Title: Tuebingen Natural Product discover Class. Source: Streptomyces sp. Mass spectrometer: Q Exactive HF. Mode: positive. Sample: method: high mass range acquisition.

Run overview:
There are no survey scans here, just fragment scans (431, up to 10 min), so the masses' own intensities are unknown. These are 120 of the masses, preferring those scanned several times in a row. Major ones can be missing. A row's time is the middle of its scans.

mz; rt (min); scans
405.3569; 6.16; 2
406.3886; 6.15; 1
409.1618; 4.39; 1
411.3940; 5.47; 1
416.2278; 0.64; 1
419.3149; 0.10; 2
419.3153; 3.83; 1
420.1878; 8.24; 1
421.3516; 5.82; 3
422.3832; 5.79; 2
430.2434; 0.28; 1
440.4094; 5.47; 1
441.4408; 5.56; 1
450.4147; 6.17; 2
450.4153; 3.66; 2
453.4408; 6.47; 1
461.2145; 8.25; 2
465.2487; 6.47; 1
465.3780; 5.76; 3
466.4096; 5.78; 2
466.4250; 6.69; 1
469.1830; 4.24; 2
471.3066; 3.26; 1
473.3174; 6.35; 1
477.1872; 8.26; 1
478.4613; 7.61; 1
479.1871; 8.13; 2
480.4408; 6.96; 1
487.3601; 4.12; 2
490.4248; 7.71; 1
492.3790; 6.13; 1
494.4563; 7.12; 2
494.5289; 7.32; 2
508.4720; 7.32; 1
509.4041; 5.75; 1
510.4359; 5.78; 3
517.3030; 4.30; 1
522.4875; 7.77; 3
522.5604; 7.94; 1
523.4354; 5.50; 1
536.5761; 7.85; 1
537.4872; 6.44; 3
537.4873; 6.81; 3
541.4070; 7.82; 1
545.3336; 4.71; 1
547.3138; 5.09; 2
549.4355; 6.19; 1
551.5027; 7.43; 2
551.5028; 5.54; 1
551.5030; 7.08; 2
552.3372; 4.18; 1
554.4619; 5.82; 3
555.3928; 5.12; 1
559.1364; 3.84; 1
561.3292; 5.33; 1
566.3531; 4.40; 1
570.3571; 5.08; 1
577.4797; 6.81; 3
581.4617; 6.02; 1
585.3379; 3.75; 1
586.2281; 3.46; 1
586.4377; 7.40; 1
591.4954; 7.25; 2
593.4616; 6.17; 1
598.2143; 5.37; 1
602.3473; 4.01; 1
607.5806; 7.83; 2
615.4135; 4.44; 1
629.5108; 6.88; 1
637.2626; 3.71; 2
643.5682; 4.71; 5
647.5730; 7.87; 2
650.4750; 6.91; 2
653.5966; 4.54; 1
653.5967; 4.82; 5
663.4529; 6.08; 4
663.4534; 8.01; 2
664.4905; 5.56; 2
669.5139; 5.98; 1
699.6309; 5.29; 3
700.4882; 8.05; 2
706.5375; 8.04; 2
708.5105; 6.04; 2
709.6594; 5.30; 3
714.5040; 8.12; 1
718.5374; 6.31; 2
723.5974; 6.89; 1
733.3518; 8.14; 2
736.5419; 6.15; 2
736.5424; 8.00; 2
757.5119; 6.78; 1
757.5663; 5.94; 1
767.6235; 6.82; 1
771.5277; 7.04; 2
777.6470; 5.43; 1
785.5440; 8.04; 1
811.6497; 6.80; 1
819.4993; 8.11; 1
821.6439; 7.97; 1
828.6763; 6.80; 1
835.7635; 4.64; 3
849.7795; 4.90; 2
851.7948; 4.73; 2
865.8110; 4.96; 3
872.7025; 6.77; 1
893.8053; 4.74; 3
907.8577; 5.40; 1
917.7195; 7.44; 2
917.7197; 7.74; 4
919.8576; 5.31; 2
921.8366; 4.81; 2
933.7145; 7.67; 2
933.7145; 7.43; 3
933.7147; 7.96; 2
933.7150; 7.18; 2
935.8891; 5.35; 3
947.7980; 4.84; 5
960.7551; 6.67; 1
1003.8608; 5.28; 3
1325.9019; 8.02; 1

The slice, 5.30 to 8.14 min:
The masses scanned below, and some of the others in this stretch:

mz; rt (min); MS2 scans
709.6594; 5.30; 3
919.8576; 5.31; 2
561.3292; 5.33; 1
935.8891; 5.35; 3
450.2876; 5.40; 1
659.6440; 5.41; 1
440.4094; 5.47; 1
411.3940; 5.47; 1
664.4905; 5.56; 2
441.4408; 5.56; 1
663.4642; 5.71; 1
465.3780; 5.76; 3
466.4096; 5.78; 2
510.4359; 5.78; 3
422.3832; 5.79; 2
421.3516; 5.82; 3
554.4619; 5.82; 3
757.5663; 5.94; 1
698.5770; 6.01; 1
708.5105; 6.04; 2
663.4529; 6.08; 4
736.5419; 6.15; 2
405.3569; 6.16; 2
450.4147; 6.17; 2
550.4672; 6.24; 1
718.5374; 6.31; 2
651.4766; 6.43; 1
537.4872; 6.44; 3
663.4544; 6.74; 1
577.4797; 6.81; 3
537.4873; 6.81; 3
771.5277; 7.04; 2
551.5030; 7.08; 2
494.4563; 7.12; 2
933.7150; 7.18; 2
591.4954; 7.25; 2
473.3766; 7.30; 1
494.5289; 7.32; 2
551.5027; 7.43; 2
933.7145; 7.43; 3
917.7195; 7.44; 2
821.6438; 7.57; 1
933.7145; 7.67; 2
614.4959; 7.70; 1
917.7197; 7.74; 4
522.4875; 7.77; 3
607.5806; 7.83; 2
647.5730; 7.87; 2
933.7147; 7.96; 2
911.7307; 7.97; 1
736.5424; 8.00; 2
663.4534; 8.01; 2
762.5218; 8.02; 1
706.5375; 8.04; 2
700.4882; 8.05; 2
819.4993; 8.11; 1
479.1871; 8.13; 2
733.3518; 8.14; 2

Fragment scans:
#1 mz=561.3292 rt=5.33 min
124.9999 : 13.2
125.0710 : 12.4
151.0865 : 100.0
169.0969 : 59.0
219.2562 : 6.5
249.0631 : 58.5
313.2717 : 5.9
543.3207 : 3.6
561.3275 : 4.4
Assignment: Small ions: 169.0969 C8H13N2O2+, 151.0865 C8H11N2O+, 125.0710 C6H9N2O+. Candidate ion formulas, none certain: C32H46N2NaO5+, score 0.36.

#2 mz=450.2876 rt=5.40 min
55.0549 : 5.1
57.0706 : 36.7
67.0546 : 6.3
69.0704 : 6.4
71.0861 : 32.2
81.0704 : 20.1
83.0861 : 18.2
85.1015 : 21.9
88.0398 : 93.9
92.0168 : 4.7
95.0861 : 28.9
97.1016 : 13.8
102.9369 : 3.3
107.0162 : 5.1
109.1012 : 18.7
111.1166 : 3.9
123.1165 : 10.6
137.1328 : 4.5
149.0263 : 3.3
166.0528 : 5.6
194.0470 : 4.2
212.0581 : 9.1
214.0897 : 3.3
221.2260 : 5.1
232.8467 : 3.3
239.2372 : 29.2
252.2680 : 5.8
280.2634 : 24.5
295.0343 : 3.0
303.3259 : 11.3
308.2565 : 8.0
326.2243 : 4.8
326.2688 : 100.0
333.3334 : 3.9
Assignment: Likely formula C22H43NO6S ([M+H]+, ion C22H44NO6S+). (p = 0.72). Class: Carboxylic acids and derivatives.
Fragment ions:
  55.0549 C4H7+
  57.0706 C4H9+
  67.0546 C5H7+
  69.0704 C5H9+
  71.0861 C5H11+
  81.0704 C6H9+
  83.0861 C6H11+
  85.1015 C6H13+
  88.0398 C3H6NO2+
  92.0168 C2H6NOS+
  95.0861 C7H11+
  97.1016 C7H13+
  107.0162 C3H7O2S+
  109.1012 C8H13+
  123.1165 C9H15+
  137.1328 C10H17+
  166.0528 C5H12NO3S+
  212.0581 C6H14NO5S+
  221.2260 C16H29+
  239.2372 C16H31O+
  252.2680 C17H34N+
  280.2634 C18H34NO+
  326.2688 C19H36NO3+

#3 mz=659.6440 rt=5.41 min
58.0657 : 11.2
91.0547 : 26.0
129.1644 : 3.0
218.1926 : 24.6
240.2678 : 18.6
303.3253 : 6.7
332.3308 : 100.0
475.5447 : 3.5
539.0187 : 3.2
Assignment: Candidate ion formulas, none certain: C43H83N2O2+, score 0.54. Assuming C43H83N2O2+: peaks explained: 332.3308 C23H42N+, 91.0547 C7H7+, 58.0657 C3H8N+.

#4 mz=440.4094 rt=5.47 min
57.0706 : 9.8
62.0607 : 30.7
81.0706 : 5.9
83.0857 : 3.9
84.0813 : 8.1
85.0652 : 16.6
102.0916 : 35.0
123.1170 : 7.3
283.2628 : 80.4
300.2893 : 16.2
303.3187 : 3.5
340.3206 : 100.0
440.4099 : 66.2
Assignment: Likely formula C27H53NO3 ([M+H]+, ion C27H54NO3+). (p = 0.98). Class: Fatty Acyls.
Ranked candidates for C27H53NO3 [M+H]+:
  CCCCCCCCCCCCCCCC(=O)OCCN1C(C)(C)CC(O)CC1(C)C (in silico) (20%)
  something else (80%)
Fragment ions:
  57.0706 C4H9+
  62.0607 C2H8NO+
  81.0706 C6H9+
  84.0813 C5H10N+
  85.0652 C5H9O+
  102.0916 C5H12NO+
  123.1170 C9H15+
  283.2628 C18H35O2+
  300.2893 C18H38NO2+
  340.3206 C21H42NO2+
  440.4099 C27H54NO3+ precursor

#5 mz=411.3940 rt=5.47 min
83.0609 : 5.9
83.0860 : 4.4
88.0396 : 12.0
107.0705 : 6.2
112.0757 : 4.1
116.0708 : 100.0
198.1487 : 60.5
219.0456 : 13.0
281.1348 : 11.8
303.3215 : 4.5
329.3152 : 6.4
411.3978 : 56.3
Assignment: Candidate ion formulas, none certain: C25H51N2O2+, score 0.91. Top candidate: [M+H]+ of C25H50N2O2. Assuming C25H51N2O2+: assigned product ions: 198.1487 C11H20NO2+, 116.0708 C5H10NO2+, 112.0757 C6H10NO+, 88.0396 C3H6NO2+, 83.0860 C6H11+, 83.0609 C4H7N2+.

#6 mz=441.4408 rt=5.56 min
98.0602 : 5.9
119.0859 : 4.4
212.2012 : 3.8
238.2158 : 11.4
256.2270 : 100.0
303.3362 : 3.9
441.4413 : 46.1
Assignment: Tentative composition C27H57N2O2+. (p = 0.66).
Fragment ions:
  98.0602 C5H8NO+
  119.0859 C9H11+
  256.2270 C15H30NO2+
  441.4413 C27H57N2O2+ precursor

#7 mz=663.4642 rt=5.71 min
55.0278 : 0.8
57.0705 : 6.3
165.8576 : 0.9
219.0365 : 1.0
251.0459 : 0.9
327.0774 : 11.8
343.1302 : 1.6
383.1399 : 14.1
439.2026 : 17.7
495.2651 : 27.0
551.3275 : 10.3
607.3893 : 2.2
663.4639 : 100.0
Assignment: Composition C33H68NaO11+; not identified further. Another ion of the same compound would help confirm this.

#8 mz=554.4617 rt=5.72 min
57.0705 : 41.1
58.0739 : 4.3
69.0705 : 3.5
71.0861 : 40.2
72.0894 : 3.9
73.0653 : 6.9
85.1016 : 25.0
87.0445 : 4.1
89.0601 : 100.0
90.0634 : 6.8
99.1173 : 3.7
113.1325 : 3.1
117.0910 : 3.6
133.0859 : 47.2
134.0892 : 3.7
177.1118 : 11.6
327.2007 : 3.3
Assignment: [M+NH4]+ of C29H60O8; a weak lead is CCCCCCCCCCCCCCCOCCOCCOCCOCCOCCOCCOCCO or something close to it. (p = 0.64). Class: Organooxygen compounds.
Fragment ions:
  57.0705 C4H9+
  71.0861 C5H11+
  73.0653 C4H9O+
  85.1016 C6H13+
  87.0445 C4H7O2+

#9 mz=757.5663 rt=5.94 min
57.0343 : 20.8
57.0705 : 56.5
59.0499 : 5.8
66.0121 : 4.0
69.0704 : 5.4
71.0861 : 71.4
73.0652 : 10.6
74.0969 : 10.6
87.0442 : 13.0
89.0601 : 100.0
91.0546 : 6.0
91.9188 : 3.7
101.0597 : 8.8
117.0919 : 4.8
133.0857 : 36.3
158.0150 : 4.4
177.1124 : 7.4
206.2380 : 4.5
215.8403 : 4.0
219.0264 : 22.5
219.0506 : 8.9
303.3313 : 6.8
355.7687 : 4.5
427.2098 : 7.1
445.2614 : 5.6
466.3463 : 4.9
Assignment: Likely formula C39H80O13 ([M+H]+, ion C39H81O13+). (p = 0.92). Class: Organooxygen compounds.
Fragment ions:
  57.0343 C3H5O+
  57.0705 C4H9+
  59.0499 C3H7O+
  69.0704 C5H9+
  71.0861 C5H11+
  73.0652 C4H9O+
  87.0442 C4H7O2+
  89.0601 C4H9O2+
  91.0546 C7H7+
  101.0597 C5H9O2+
  117.0919 C6H13O2+
  133.0857 C6H13O3+
  177.1124 C8H17O4+
  219.0506 C8H11O7+

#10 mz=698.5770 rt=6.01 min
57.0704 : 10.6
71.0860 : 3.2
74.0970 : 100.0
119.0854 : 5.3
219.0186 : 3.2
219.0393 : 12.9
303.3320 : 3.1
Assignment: Small ions: 119.0854 C9H11+, 74.0970 C4H12N+, 57.0704 C4H9+.

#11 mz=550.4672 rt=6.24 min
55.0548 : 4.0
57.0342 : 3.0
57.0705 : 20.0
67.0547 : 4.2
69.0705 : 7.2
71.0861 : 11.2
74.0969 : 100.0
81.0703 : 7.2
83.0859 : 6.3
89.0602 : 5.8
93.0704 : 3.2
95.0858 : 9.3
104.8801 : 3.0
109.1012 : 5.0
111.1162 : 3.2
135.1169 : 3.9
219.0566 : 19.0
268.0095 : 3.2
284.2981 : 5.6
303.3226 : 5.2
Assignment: Tentative composition C30H64NO7+. (p = 0.84).
Fragment ions:
  55.0548 C4H7+
  57.0705 C4H9+
  67.0547 C5H7+
  69.0705 C5H9+
  71.0861 C5H11+
  81.0703 C6H9+
  83.0859 C6H11+
  95.0858 C7H11+
  109.1012 C8H13+

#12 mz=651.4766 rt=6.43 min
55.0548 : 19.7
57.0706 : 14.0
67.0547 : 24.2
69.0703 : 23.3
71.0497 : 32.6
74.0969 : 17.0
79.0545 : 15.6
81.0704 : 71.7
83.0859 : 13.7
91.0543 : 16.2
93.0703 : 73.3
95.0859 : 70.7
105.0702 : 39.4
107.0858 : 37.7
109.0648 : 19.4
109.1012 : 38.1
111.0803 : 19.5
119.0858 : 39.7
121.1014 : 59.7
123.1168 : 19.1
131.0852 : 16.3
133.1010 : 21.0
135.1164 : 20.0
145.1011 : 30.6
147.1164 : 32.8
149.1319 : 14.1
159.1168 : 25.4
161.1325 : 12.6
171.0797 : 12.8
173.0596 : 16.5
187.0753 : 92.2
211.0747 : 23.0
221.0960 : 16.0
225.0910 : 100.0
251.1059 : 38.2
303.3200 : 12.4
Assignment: Small ions: 161.1325 C12H17+, 159.1168 C12H15+, 145.1011 C11H13+, 133.1010 C10H13+, 123.1168 C9H15+, 121.1014 C9H13+, 119.0858 C9H11+, 111.0803 C7H11O+, 109.1012 C8H13+, 109.0648 C7H9O+, 107.0858 C8H11+, 105.0702 C8H9+, 95.0859 C7H11+, 93.0703 C7H9+, 91.0543 C7H7+, 83.0859 C6H11+, 81.0704 C6H9+, 79.0545 C6H7+, 74.0969 C4H12N+, 69.0703 C5H9+, 67.0547 C5H7+. Possible markers: 91.0543 (benzyl or tropylium).

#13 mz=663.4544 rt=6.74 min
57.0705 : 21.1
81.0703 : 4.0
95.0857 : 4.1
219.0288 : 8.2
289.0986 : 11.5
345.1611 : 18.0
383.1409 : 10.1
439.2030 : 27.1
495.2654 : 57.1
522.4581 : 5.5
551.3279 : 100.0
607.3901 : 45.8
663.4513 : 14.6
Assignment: [M+H]+ of C42H63O4P, probably Tris(2,4-di-tert-butylphenyl)phosphate, CC(C)(C)c1ccc(OP(=O)(Oc2ccc(C(C)(C)C)cc2C(C)(C)C)Oc2ccc(C(C)(C)C)cc2C(C)(C)C)c(C(C)(C)C)c1. (p = 0.76). Class: Organic phosphoric acids and derivatives.
Ranked candidates for C42H63O4P [M+H]+:
  Tris(2,4-di-tert-butylphenyl)phosphate, CC(C)(C)c1ccc(OP(=O)(Oc2ccc(C(C)(C)C)cc2C(C)(C)C)Oc2ccc(C(C)(C)C)cc2C(C)(C)C)c(C(C)(C)C)c1 (76%)
  tris(3,5-ditert-butylphenyl) phosphate, CC(C)(C)c1cc(OP(=O)(Oc2cc(C(C)(C)C)cc(C(C)(C)C)c2)Oc2cc(C(C)(C)C)cc(C(C)(C)C)c2)cc(C(C)(C)C)c1 (4%)
  something else (20%)
Fragment ions:
  57.0705 C4H9+
  81.0703 C6H9+
  95.0857 C7H11+
  289.0986 C16H18O3P+
  345.1611 C20H26O3P+
  383.1409 C22H24O4P+
  439.2030 C26H32O4P+
  495.2654 C30H40O4P+
  551.3279 C34H48O4P+
  607.3901 C38H56O4P+ loss of C4H8
  663.4513 C42H64O4P+ precursor

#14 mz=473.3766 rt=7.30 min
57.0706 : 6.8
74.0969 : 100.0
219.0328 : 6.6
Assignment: Small ions: 74.0969 C4H12N+. Candidate ion formulas, none certain: C26H53N2O3S+, score 0.16.

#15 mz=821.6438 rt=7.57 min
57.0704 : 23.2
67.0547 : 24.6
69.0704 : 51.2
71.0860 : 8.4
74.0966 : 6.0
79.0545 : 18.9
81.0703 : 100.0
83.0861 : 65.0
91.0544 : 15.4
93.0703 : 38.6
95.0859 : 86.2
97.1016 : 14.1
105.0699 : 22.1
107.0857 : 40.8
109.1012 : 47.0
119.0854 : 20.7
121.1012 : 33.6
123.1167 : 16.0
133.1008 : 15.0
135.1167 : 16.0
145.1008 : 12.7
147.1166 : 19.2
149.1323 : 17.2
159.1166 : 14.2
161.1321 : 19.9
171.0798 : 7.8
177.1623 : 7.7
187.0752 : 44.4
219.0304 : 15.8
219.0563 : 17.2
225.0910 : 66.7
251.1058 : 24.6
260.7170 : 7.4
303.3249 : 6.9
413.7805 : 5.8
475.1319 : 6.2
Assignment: Small ions: 159.1166 C12H15+, 149.1323 C11H17+, 147.1166 C11H15+, 135.1167 C10H15+, 123.1167 C9H15+, 121.1012 C9H13+, 119.0854 C9H11+, 109.1012 C8H13+, 107.0857 C8H11+, 105.0699 C8H9+, 97.1016 C7H13+, 95.0859 C7H11+, 93.0703 C7H9+, 91.0544 C7H7+, 83.0861 C6H11+, 81.0703 C6H9+, 79.0545 C6H7+, 74.0966 C4H12N+, 71.0860 C5H11+, 69.0704 C5H9+, 67.0547 C5H7+. Possible markers: 91.0544 (benzyl or tropylium).

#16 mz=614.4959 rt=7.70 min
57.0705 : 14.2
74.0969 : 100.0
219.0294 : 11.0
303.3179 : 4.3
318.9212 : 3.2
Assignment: Small ions: 74.0969 C4H12N+. Candidate ion formulas, none certain: C33H69NNaO7+, score 0.12.

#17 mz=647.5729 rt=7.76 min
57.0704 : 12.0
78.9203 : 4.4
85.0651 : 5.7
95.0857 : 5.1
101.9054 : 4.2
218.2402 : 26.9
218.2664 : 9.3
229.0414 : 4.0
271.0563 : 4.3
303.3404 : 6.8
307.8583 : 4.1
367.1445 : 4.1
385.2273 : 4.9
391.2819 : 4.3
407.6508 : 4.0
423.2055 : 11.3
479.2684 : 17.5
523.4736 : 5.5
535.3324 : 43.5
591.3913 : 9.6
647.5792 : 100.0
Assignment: Small ions: 95.0857 C7H11+, 85.0651 C5H9O+, 57.0704 C4H9+.

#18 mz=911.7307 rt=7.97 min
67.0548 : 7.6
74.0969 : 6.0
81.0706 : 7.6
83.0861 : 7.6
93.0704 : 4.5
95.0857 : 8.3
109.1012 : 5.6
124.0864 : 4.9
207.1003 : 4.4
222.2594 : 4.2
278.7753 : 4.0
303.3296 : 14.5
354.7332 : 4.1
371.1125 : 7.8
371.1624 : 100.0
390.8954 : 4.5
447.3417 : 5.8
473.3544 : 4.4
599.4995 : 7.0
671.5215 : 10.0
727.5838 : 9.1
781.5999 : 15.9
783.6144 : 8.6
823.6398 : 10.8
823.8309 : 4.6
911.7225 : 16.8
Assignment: Small ions: 109.1012 C8H13+, 95.0857 C7H11+, 83.0861 C6H11+, 74.0969 C4H12N+.

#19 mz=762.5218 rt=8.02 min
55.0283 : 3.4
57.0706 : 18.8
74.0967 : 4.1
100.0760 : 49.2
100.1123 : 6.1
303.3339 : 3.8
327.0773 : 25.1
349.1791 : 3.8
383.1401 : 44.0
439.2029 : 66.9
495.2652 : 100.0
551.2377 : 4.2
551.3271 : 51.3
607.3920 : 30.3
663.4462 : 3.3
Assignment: Small ions: 100.1123 C6H14N+, 100.0760 C5H10NO+.

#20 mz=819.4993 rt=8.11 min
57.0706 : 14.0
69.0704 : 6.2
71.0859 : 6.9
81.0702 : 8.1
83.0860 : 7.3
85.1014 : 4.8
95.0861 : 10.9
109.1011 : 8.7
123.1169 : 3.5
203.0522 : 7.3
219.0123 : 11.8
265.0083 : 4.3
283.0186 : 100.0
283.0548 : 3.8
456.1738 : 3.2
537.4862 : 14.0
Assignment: Small ions: 109.1011 C8H13+, 95.0861 C7H11+, 83.0860 C6H11+, 81.0702 C6H9+, 71.0859 C5H11+, 69.0704 C5H9+.

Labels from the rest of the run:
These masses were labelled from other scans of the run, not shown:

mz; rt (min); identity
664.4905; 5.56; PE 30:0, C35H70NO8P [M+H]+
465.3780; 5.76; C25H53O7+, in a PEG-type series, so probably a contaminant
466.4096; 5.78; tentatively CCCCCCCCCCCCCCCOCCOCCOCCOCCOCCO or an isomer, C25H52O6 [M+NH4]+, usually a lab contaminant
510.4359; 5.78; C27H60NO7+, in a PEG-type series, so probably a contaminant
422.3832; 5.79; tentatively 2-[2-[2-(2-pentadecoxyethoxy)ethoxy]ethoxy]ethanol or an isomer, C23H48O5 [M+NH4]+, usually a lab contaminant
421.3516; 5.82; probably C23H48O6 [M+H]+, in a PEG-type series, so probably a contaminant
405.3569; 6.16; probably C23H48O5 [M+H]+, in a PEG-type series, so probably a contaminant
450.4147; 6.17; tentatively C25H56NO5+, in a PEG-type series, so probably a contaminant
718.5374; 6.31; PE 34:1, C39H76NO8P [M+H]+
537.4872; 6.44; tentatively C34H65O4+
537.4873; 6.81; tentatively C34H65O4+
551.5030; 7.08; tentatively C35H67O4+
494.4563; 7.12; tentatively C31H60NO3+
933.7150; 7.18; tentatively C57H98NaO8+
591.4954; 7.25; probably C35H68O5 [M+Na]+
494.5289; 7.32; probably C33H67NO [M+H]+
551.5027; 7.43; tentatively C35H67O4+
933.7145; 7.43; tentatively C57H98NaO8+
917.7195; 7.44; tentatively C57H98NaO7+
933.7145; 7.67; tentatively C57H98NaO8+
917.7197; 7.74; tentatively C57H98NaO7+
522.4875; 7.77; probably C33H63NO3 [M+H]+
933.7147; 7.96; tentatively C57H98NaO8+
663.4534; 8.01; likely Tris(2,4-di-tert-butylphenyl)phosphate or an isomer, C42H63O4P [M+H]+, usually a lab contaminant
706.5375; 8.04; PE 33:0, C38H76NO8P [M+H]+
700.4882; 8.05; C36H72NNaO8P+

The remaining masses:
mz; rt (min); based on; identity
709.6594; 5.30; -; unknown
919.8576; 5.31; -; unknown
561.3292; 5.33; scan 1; unknown
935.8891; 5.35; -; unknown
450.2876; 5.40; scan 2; probably C22H43NO6S [M+H]+
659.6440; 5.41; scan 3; unknown
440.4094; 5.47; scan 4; probably C27H53NO3 [M+H]+
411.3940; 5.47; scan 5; unknown
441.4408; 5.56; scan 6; tentatively C27H57N2O2+
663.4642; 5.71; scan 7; probably C33H68NaO11+
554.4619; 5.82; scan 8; tentatively CCCCCCCCCCCCCCCOCCOCCOCCOCCOCCOCCOCCO or an isomer, C29H60O8 [M+NH4]+, usually a lab contaminant
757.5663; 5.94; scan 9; probably C39H80O13 [M+H]+
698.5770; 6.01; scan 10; unknown
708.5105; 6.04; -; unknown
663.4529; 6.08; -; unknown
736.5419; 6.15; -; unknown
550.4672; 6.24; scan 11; tentatively C30H64NO7+
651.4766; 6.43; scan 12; unknown
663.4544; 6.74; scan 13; likely Tris(2,4-di-tert-butylphenyl)phosphate, C42H63O4P [M+H]+, usually a lab contaminant
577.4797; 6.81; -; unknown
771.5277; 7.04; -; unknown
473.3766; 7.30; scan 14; unknown
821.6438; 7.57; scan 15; unknown
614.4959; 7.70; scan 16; unknown
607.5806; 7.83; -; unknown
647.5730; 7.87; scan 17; unknown
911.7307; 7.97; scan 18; unknown
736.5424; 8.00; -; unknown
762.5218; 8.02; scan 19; unknown
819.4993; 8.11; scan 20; unknown
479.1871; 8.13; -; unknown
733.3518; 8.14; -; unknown